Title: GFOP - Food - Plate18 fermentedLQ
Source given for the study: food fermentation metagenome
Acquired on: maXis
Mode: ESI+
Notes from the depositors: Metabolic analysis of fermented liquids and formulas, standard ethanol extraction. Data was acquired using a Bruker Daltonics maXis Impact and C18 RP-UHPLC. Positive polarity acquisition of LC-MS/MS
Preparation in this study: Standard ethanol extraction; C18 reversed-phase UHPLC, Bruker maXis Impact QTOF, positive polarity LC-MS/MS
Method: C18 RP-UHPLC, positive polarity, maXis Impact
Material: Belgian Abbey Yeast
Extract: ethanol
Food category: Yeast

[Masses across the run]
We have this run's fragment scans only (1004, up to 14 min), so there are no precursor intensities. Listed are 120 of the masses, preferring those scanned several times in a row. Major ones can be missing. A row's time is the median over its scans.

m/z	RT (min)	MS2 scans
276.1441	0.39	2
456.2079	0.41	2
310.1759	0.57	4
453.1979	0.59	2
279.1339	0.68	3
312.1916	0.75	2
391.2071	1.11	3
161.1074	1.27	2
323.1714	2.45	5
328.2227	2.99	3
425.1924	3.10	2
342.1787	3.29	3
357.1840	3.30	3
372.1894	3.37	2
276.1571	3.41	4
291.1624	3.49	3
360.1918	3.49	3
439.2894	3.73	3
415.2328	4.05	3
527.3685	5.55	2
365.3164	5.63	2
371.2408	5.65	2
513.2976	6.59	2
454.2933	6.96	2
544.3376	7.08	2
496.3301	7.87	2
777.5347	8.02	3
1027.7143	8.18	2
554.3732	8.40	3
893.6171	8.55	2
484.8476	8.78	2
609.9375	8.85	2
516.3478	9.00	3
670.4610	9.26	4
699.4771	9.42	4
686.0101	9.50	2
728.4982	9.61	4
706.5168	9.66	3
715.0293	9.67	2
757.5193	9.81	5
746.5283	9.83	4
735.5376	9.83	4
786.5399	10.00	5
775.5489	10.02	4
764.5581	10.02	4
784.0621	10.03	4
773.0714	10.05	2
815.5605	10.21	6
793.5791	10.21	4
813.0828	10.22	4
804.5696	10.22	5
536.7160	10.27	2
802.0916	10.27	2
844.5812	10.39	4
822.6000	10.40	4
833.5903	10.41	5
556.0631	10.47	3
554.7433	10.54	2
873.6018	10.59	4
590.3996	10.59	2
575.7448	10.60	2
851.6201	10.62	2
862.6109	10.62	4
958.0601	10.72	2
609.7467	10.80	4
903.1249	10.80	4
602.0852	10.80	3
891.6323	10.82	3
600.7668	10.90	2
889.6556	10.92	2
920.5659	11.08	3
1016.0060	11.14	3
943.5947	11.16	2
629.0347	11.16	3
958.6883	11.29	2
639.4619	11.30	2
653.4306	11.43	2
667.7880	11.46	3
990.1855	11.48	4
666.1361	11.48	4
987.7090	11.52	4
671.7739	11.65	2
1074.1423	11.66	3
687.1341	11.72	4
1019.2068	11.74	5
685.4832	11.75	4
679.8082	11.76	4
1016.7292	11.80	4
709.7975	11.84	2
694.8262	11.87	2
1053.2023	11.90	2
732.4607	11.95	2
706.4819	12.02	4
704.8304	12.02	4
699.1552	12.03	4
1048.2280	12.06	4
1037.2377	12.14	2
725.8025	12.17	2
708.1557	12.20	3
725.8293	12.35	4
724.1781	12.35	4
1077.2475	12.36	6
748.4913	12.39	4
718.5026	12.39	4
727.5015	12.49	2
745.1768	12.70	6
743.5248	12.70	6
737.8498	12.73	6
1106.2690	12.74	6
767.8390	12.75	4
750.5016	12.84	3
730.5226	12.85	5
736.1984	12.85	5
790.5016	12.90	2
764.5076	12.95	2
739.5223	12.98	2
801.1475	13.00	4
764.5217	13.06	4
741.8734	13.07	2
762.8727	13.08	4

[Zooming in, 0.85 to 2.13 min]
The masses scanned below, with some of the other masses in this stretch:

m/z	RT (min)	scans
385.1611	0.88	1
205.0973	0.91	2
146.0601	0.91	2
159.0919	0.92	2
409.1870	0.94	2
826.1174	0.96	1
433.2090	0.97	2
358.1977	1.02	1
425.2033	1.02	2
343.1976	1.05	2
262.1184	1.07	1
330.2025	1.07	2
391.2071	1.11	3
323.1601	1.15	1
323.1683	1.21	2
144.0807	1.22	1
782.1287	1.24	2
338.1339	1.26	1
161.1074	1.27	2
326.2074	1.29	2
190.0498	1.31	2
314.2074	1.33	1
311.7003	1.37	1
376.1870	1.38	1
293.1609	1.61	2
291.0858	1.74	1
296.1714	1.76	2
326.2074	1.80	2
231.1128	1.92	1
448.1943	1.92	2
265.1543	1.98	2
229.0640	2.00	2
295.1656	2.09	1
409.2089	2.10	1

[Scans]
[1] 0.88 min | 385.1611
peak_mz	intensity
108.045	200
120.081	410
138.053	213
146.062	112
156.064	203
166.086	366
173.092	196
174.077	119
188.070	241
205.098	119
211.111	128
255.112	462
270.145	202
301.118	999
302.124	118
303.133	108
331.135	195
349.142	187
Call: C17H25N2O8+; most likely C17H24N2O8 as [M+H]+. No structure assigned. Class: Carboxylic acids and derivatives.
Ranked candidates for C17H24N2O8 [M+H]+:
- O=C(CNCC(=O)C(O)C(O)C(O)CO)NC(Cc1ccccc1)C(=O)O (in silico), p=12%
- O=C(CNC1C(O)OC(CO)C(O)C1O)NC(Cc1ccccc1)C(=O)O (in silico), p=5%
- not listed, p=83%
Peaks:
- 303.133: C16H19N2O4+
- 301.118: C16H17N2O4+
- 255.112: C15H15N2O2+
- 211.111: C15H15O+
- 205.098: C11H13N2O2+
- 188.070: C11H10NO2+
- 174.077: C7H12NO4+
- 173.092: C7H13N2O3+
- 166.086: C9H12NO2+
- 120.081: C8H10N+
- 108.045: C6H6NO+

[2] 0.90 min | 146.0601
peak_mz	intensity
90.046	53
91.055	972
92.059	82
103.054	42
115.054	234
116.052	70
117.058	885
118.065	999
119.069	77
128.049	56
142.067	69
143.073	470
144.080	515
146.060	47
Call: Ion formula C9H8NO+; adduct and structure open. Class: Indoles and derivatives. Possibly formed in the source.
Peaks:
- 146.060: precursor
- 128.049: C9H6N+ loss of H2O
- 118.065: C8H8N+ loss of CO
- 117.058: C8H7N+•
- 103.054: C8H7+ loss of HNCO
- 91.055: C7H7+ loss of C2HNO

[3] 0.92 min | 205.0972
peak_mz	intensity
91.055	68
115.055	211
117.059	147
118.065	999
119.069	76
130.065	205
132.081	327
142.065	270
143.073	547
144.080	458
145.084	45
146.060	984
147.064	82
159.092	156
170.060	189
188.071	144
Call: [M+H]+, C11H12N2O2, [nH]1cc(CC(N)C(=O)O)c2ccccc12, Tryptophan [level 2].
Peaks:
- 188.071: C11H10NO2+ loss of NH3
- 170.060: C11H8NO+ loss of H2O + NH3
- 159.092: C10H11N2+ tryptophan immonium
- 146.060: C9H8NO+ loss of C2H5NO
- 144.080: C10H10N+ loss of CH3NO2
- 143.073: C10H9N+•
- 142.065: C10H8N+ loss of CH5NO2
- 132.081: C9H10N+ (*Cc1c[nH]c2ccccc12)
- 130.065: C9H8N+ indolylmethyl (quinolinium)
- 118.065: C8H8N+ (*c1c[nH]c2ccccc12)
- 115.055: C9H7+ loss of C2H6N2O2
- 91.055: C7H7+

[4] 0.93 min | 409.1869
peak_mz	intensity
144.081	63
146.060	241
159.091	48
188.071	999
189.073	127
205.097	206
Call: Appears at about the same time as scan 3, and the two masses fit one molecule, C11H12N2O2, as [M+H]+ there and [2M+H]+ here. That would make the ion C22H25N4O4+.
Peaks:
- 205.097: C11H13N2O2+
- 188.071: C11H10NO2+
- 159.091: C10H11N2+
- 146.060: C9H8NO+
- 144.081: C10H10N+

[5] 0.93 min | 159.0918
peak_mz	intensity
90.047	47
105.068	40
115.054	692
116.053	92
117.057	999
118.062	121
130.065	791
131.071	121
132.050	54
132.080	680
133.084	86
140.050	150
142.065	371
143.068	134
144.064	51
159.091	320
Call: C10H11N2+; most likely C10H10N2 as [M+H]+. No structure assigned. Class: Indoles and derivatives.
Ranked candidates for C10H10N2 [M+H]+:
- 1,2,3,4-tetrahydropyrrolo[2,3-b]indole, c1ccc2c3c([nH]c2c1)NCC3, p=39%
- 3-(aziridin-2-yl)-1H-indole, c1ccc2c(C3CN3)c[nH]c2c1, p=10%
- 2-(1H-indol-3-yl)ethanimine, N=CCc1c[nH]c2ccccc12, p=6%
- not listed, p=45%
Peaks:
- 159.091: precursor
- 142.065: C10H8N+ loss of NH3
- 132.080: C9H10N+ loss of HCN
- 130.065: C9H8N+ loss of CH3N
- 117.057: C8H7N+•
- 115.054: C9H7+ loss of CH4N2

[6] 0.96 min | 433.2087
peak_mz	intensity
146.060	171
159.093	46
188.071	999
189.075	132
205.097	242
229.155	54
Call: C21H29N4O6+; most likely C21H28N4O6 as [M+H]+. No structure assigned.
Peaks:
- 229.155: C11H21N2O3+
- 205.097: C11H13N2O2+
- 188.071: C11H10NO2+
- 159.093: C10H11N2+
- 146.060: C9H8NO+

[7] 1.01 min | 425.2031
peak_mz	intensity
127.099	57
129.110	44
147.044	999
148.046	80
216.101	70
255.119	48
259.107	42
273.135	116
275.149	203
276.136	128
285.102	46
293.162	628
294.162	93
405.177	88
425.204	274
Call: C19H29N4O7+; most likely C19H28N4O7 as [M+H]+. No structure assigned.
Peaks:
- 425.204: precursor
- 294.162: C18H20N3O+
- 293.162: C14H21N4O3+
- 259.107: C14H15N2O3+
- 255.119: C8H19N2O7+
- 147.044: C9H7O2+

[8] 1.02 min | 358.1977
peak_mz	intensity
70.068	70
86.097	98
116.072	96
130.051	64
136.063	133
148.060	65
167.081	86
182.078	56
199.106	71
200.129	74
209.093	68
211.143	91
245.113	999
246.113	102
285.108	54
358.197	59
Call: [M+H]+ of C16H27N3O6; a weak lead is Ile-Pro-Glu, CCC(C)C(N)C(=O)N1CCCC1C(=O)NC(CCC(=O)O)C(=O)O or something close to it.
Ranked candidates for C16H27N3O6 [M+H]+:
- Ile-Pro-Glu, CCC(C)C(N)C(=O)N1CCCC1C(=O)NC(CCC(=O)O)C(=O)O, p=22%
- Leu-Pro-Glu, CC(C)CC(N)C(=O)N1CCCC1C(=O)NC(CCC(=O)O)C(=O)O, p=17%
- not listed, p=61%
Peaks:
- 358.197: precursor
- 285.108: C12H17N2O6+ loss of C4H11N
- 246.113: C14H16NO3+
- 245.113: C10H17N2O5+
- 209.093: C10H13N2O3+
- 182.078: C4H12N3O5+
- 167.081: C8H11N2O2+
- 148.060: C5H10NO4+
- 136.063: C7H8N2O+•
- 86.097: C5H12N+

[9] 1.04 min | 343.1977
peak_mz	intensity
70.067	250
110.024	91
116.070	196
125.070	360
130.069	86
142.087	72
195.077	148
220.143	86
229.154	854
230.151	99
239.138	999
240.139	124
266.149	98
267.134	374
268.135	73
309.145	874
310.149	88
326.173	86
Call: Tentative composition C15H27N4O5+.
Peaks:
- 267.134: C13H19N2O4+ loss of C2H8N2O
- 266.149: C13H20N3O3+ loss of C2H7NO2
- 239.138: C12H19N2O3+
- 229.154: C11H21N2O3+
- 195.077: C9H11N2O3+
- 142.087: C7H12NO2+
- 125.070: C6H9N2O+
- 116.070: C5H10NO2+
- 110.024: C5H4NO2+

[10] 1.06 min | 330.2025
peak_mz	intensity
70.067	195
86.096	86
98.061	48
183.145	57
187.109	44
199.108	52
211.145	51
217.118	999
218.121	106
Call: C15H28N3O5+; most likely C15H27N3O5 as [M+H]+. No structure assigned. Class: Carboxylic acids and derivatives.
Peaks:
- 217.118: C9H17N2O4+
- 211.145: C11H19N2O2+
- 199.108: C9H15N2O3+
- 187.109: C8H15N2O3+
- 98.061: C5H8NO+
- 86.096: C5H12N+

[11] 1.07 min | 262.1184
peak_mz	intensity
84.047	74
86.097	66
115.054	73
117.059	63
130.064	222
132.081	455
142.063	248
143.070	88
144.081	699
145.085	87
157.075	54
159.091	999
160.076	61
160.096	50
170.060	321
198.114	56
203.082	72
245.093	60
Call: Likely Trp-gly, NC(Cc1c[nH]c2ccccc12)C(=O)NCC(=O)O or a close isomer (C13H15N3O3, [M+H]+). Class: Carboxylic acids and derivatives.
Peaks:
- 245.093: C13H13N2O3+ loss of NH3
- 203.082: C11H11N2O2+ loss of C2H5NO
- 170.060: C11H8NO+ loss of C2H8N2O2
- 160.076: C10H10NO+
- 159.091: C10H11N2+
- 157.075: C10H9N2+
- 144.081: C10H10N+
- 143.070: C7H11O3+
- 132.081: C9H10N+
- 115.054: C9H7+
- 86.097: C5H12N+

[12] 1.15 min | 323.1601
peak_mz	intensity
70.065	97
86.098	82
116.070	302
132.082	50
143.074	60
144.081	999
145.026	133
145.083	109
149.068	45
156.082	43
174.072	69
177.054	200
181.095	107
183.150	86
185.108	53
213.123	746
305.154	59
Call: Tentative composition C16H23N2O5+.
Peaks:
- 213.123: C10H17N2O3+
- 185.108: C12H13N2+
- 183.150: C10H19N2O+
- 156.082: C11H10N+
- 144.081: C10H10N+
- 132.082: C9H10N+
- 116.070: C5H10NO2+
- 70.065: C4H8N+

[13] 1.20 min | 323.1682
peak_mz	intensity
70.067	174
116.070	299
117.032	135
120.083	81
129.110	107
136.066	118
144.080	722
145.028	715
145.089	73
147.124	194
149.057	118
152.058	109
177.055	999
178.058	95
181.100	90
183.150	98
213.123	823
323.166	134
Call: Fragments with one fitting formula: 147.124 C5H15N4O+, 116.070 C5H10NO2+. No formula scored well. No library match.

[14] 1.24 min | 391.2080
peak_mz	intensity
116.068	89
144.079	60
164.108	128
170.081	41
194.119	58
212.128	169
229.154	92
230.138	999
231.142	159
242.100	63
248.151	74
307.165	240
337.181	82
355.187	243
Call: C17H31N2O8+; most likely C17H30N2O8 as [M+H]+. No structure assigned. Class: Carboxylic acids and derivatives.
Ranked candidates for C17H30N2O8 [M+H]+:
- CC(C)CC(NCC(=O)C(O)C(O)C(O)CO)C(=O)N1CCCC1C(=O)O (in silico), p=17%
- CCC(C)C(NCC(=O)C(O)C(O)C(O)CO)C(=O)N1CCCC1C(=O)O (in silico), p=3%
- not listed, p=80%
Peaks:
- 355.187: C17H27N2O6+ loss of 2 H2O
- 307.165: C16H23N2O4+
- 230.138: C11H20NO4+
- 229.154: C11H21N2O3+
- 212.128: C11H18NO3+
- 194.119: C11H16NO2+
- 170.081: C8H12NO3+
- 164.108: C10H14NO+

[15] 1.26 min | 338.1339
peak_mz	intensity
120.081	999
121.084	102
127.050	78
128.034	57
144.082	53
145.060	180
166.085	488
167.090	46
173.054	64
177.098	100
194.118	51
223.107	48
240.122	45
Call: [M+H]+ of C15H19N3O6; a weak lead is Asp-Gly-Phe, NC(CC(=O)O)C(=O)NCC(=O)NC(Cc1ccccc1)C(=O)O or something close to it.
Peaks:
- 240.122: C12H18NO4+ loss of C3H2N2O2
- 194.118: C11H16NO2+
- 128.034: C5H6NO3+
- 127.050: C5H7N2O2+
- 120.081: C8H10N+

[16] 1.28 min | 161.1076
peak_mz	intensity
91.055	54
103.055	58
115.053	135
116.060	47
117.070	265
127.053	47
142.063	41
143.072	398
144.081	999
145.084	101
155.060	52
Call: Ion formula C10H13N2+; adduct and structure open. Class: Indoles and derivatives.
Peaks:
- 144.081: C10H10N+ loss of NH3
- 143.072: C10H9N+•
- 117.070: C9H9+ loss of CH4N2
- 115.053: C9H7+ loss of CH6N2
- 103.055: C8H7+ loss of C2H6N2
- 91.055: C7H7+ loss of C3H6N2

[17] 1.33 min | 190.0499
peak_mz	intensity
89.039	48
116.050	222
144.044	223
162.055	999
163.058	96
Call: [M+H]+ of Kynurenic acid (C10H7NO3); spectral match. O=C(O)c1cc(=O)c2ccccc2[nH]1 Could also be 1-oxo-1,2-dihydroisoquinoline-3-carboxylic acid (O=C(O)c1cc2ccccc2c(=O)[nH]1). Class: Organoheterocyclic compounds > Quinolines and derivatives.
Peaks:
- 162.055: C9H8NO2+ loss of CO
- 144.044: C9H6NO+ loss of CH2O2
- 116.050: C8H6N+ loss of C2H2O3
- 89.039: C7H5+

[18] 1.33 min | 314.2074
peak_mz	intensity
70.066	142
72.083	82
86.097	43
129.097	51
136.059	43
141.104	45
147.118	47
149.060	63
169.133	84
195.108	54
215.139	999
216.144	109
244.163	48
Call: Tentative composition C15H28N3O4+. The call may need more than this one scan.
Ranked candidates for C15H27N3O4 [M+H]+:
- Val-Val-Pro, CC(C)C(N)C(=O)NC(C(=O)N1CCCC1C(=O)O)C(C)C, p=17%
- not listed, p=83%
Peaks:
- 215.139: C10H19N2O3+ loss of C5H9NO
- 169.133: C9H17N2O+
- 149.060: C9H9O2+
- 147.118: C11H15+
- 86.097: C5H12N+

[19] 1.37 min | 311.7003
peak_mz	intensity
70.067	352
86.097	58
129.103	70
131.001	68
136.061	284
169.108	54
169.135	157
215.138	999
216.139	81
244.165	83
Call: Fragments with one fitting formula: 86.097 C5H12N+. No formula scored well. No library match.

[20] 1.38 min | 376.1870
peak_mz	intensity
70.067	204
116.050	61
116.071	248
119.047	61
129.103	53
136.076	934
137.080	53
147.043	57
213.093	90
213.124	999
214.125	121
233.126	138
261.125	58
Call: Likely Tyr-Pro-Pro, NC(Cc1ccc(O)cc1)C(=O)N1CCCC1C(=O)N1CCCC1C(=O)O or a close isomer (C19H25N3O5, [M+H]+).
Peaks:
- 261.125: C14H17N2O3+
- 213.124: C10H17N2O3+
- 147.043: C9H7O2+
- 136.076: C8H10NO+
- 129.103: C6H13N2O+
- 116.071: C5H10NO2+
- 116.050: C8H6N+

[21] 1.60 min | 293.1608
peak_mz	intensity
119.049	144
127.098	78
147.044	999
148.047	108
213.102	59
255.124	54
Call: C14H21N4O3+; most likely C14H20N4O3 as [M+H]+. No structure assigned. Class: Cinnamic acids and derivatives.
Ranked candidates for C14H20N4O3 [M+H]+:
- N=C(N)NCC(O)CCNC(=O)C=Cc1ccc(O)cc1, p=27%
- NC(N)=NCCC(O)CNC(=O)C=Cc1ccc(O)cc1, p=4%
- not listed, p=69%
Peaks:
- 213.102: C13H13N2O+
- 147.044: C9H7O2+
- 127.098: C5H11N4+
- 119.049: C8H7O+

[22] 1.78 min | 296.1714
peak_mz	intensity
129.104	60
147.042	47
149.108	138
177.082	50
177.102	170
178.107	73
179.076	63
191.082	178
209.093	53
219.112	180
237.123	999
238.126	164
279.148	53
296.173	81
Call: Tentative formulas, best first: C13H22N5O3+, score 0.88. Top candidate: [M+H]+ of C13H21N5O3. If C13H22N5O3+: fragment formulas: 237.123 C12H17N2O3+, 209.093 C10H13N2O3+, 191.082 C10H11N2O2+, 177.102 C10H13N2O+, 149.108 C9H13N2+. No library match.

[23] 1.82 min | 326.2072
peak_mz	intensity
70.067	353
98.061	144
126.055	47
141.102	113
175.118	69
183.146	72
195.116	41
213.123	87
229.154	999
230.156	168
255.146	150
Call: Ion formula C16H28N3O4+; adduct and structure open. This scan alone may not settle the call.

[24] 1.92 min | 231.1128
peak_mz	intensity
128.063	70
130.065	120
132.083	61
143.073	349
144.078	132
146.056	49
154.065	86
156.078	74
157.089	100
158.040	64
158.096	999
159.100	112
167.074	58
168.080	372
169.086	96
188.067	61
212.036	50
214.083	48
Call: Level 2: Tetrahydroharman-3-carboxylic acid | C13H14N2O2 | [M+H]+ | CC1NC(C(=O)O)Cc2c1[nH]c1ccccc21. (Alkaloids and derivatives / Harmala alkaloids).
Peaks:
- 168.080: C12H10N+ loss of CH5NO2
- 158.096: C11H12N+ loss of C2H3NO2
- 157.089: C11H11N+•
- 154.065: C11H8N+ loss of C2H7NO2
- 143.073: C10H9N+•
- 130.065: C9H8N+ indolylmethyl (quinolinium)

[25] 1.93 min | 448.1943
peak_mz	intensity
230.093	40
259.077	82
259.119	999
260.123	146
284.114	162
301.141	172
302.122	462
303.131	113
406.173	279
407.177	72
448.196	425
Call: [M+H]+ of C19H25N7O6; best candidate, uncertain: NC1=NC2NCC(CNc3ccc(C(=O)NC(CCC(=O)O)C(=O)O)cc3)NC2C(=O)N1. Class: Carboxylic acids and derivatives.
Ranked candidates for C19H25N7O6 [M+H]+:
- NC1=NC2NCC(CNc3ccc(C(=O)NC(CCC(=O)O)C(=O)O)cc3)NC2C(=O)N1, p=57%
- not listed, p=43%
Peaks:
- 448.196: precursor
- 406.173: C18H24N5O6+ loss of CH2N2
- 303.131: C11H19N4O6+
- 284.114: C14H14N5O2+
- 230.093: C12H12N3O2+

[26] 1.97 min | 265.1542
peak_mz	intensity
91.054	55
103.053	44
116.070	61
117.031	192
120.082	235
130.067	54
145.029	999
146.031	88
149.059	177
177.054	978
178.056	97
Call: Tentative: Feruloylputrescine (C14H20N2O3, [M+H]+), COc1cc(C=CC(=O)NCCCCN)ccc1O, or a close isomer.
Peaks:
- 177.054: C10H9O3+ loss of C4H12N2
- 149.059: C9H9O2+
- 145.029: C9H5O2+

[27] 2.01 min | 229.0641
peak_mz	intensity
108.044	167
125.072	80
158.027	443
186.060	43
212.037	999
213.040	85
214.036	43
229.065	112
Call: C9H13N2O3S+; most likely C9H12N2O3S as [M+H]+. No structure assigned.
Peaks:
- 229.065: precursor
- 212.037: C9H10NO3S+ loss of NH3
- 158.027: C6H8NO2S+ loss of C3H5NO
- 125.072: C6H9N2O+
- 108.044: C6H6NO+

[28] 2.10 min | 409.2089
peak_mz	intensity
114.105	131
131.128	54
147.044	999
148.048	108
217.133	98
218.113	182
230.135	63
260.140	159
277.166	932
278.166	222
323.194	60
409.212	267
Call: Tentative composition C19H29N4O6+.
Peaks:
- 409.212: precursor
- 278.166: C18H20N3+
- 277.166: C14H21N4O2+
- 260.140: C14H18N3O2+
- 218.113: C8H16N3O4+
- 217.133: C13H17N2O+
- 147.044: C9H7O2+

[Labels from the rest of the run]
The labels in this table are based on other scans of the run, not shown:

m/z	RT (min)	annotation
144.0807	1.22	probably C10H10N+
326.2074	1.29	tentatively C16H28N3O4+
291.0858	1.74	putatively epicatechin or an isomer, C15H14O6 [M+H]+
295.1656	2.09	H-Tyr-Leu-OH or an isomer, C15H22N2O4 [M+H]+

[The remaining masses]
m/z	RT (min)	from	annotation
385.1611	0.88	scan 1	probably C17H24N2O8 [M+H]+
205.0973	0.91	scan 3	putatively Tryptophan, C11H12N2O2 [M+H]+
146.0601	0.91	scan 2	C9H8NO+
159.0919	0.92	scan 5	probably C10H10N2 [M+H]+
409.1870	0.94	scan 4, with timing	probably [2M+H]+ of the molecule that gives 205.0973 (putatively Tryptophan)
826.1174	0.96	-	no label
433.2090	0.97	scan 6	probably C21H28N4O6 [M+H]+
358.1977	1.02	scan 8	tentatively Ile-Pro-Glu or an isomer, C16H27N3O6 [M+H]+
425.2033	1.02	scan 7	probably C19H28N4O7 [M+H]+
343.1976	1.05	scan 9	tentatively C15H27N4O5+
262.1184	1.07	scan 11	likely Trp-gly or an isomer, C13H15N3O3 [M+H]+
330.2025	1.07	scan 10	probably C15H27N3O5 [M+H]+
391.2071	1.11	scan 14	probably C17H30N2O8 [M+H]+
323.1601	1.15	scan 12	tentatively C16H23N2O5+
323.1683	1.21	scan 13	no label
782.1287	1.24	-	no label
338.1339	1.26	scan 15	tentatively Asp-Gly-Phe or an isomer, C15H19N3O6 [M+H]+
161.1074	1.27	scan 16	C10H13N2+
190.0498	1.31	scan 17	putatively Kynurenic acid or an isomer, C10H7NO3 [M+H]+
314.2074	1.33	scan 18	tentatively C15H28N3O4+
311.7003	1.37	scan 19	no label
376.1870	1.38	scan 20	likely Tyr-Pro-Pro or an isomer, C19H25N3O5 [M+H]+
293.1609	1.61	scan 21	probably C14H20N4O3 [M+H]+
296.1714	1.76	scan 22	no label
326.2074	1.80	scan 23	probably C16H28N3O4+
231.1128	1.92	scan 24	putatively Tetrahydroharman-3-carboxylic acid, C13H14N2O2 [M+H]+
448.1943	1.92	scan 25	tentatively NC1=NC2NCC(CNc3ccc(C(=O)NC(CCC(=O)O)C(=O)O)cc3)NC2C(=O)N1, C19H25N7O6 [M+H]+
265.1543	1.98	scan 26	tentatively Feruloylputrescine or an isomer, C14H20N2O3 [M+H]+
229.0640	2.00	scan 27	probably C9H12N2O3S [M+H]+
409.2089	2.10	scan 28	tentatively C19H29N4O6+

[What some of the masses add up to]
- At 0.91 min, 2 masses probably come from one molecule, putatively Tryptophan (C11H12N2O2): 205.0973 [M+H]+ and 409.1870 [2M+H]+.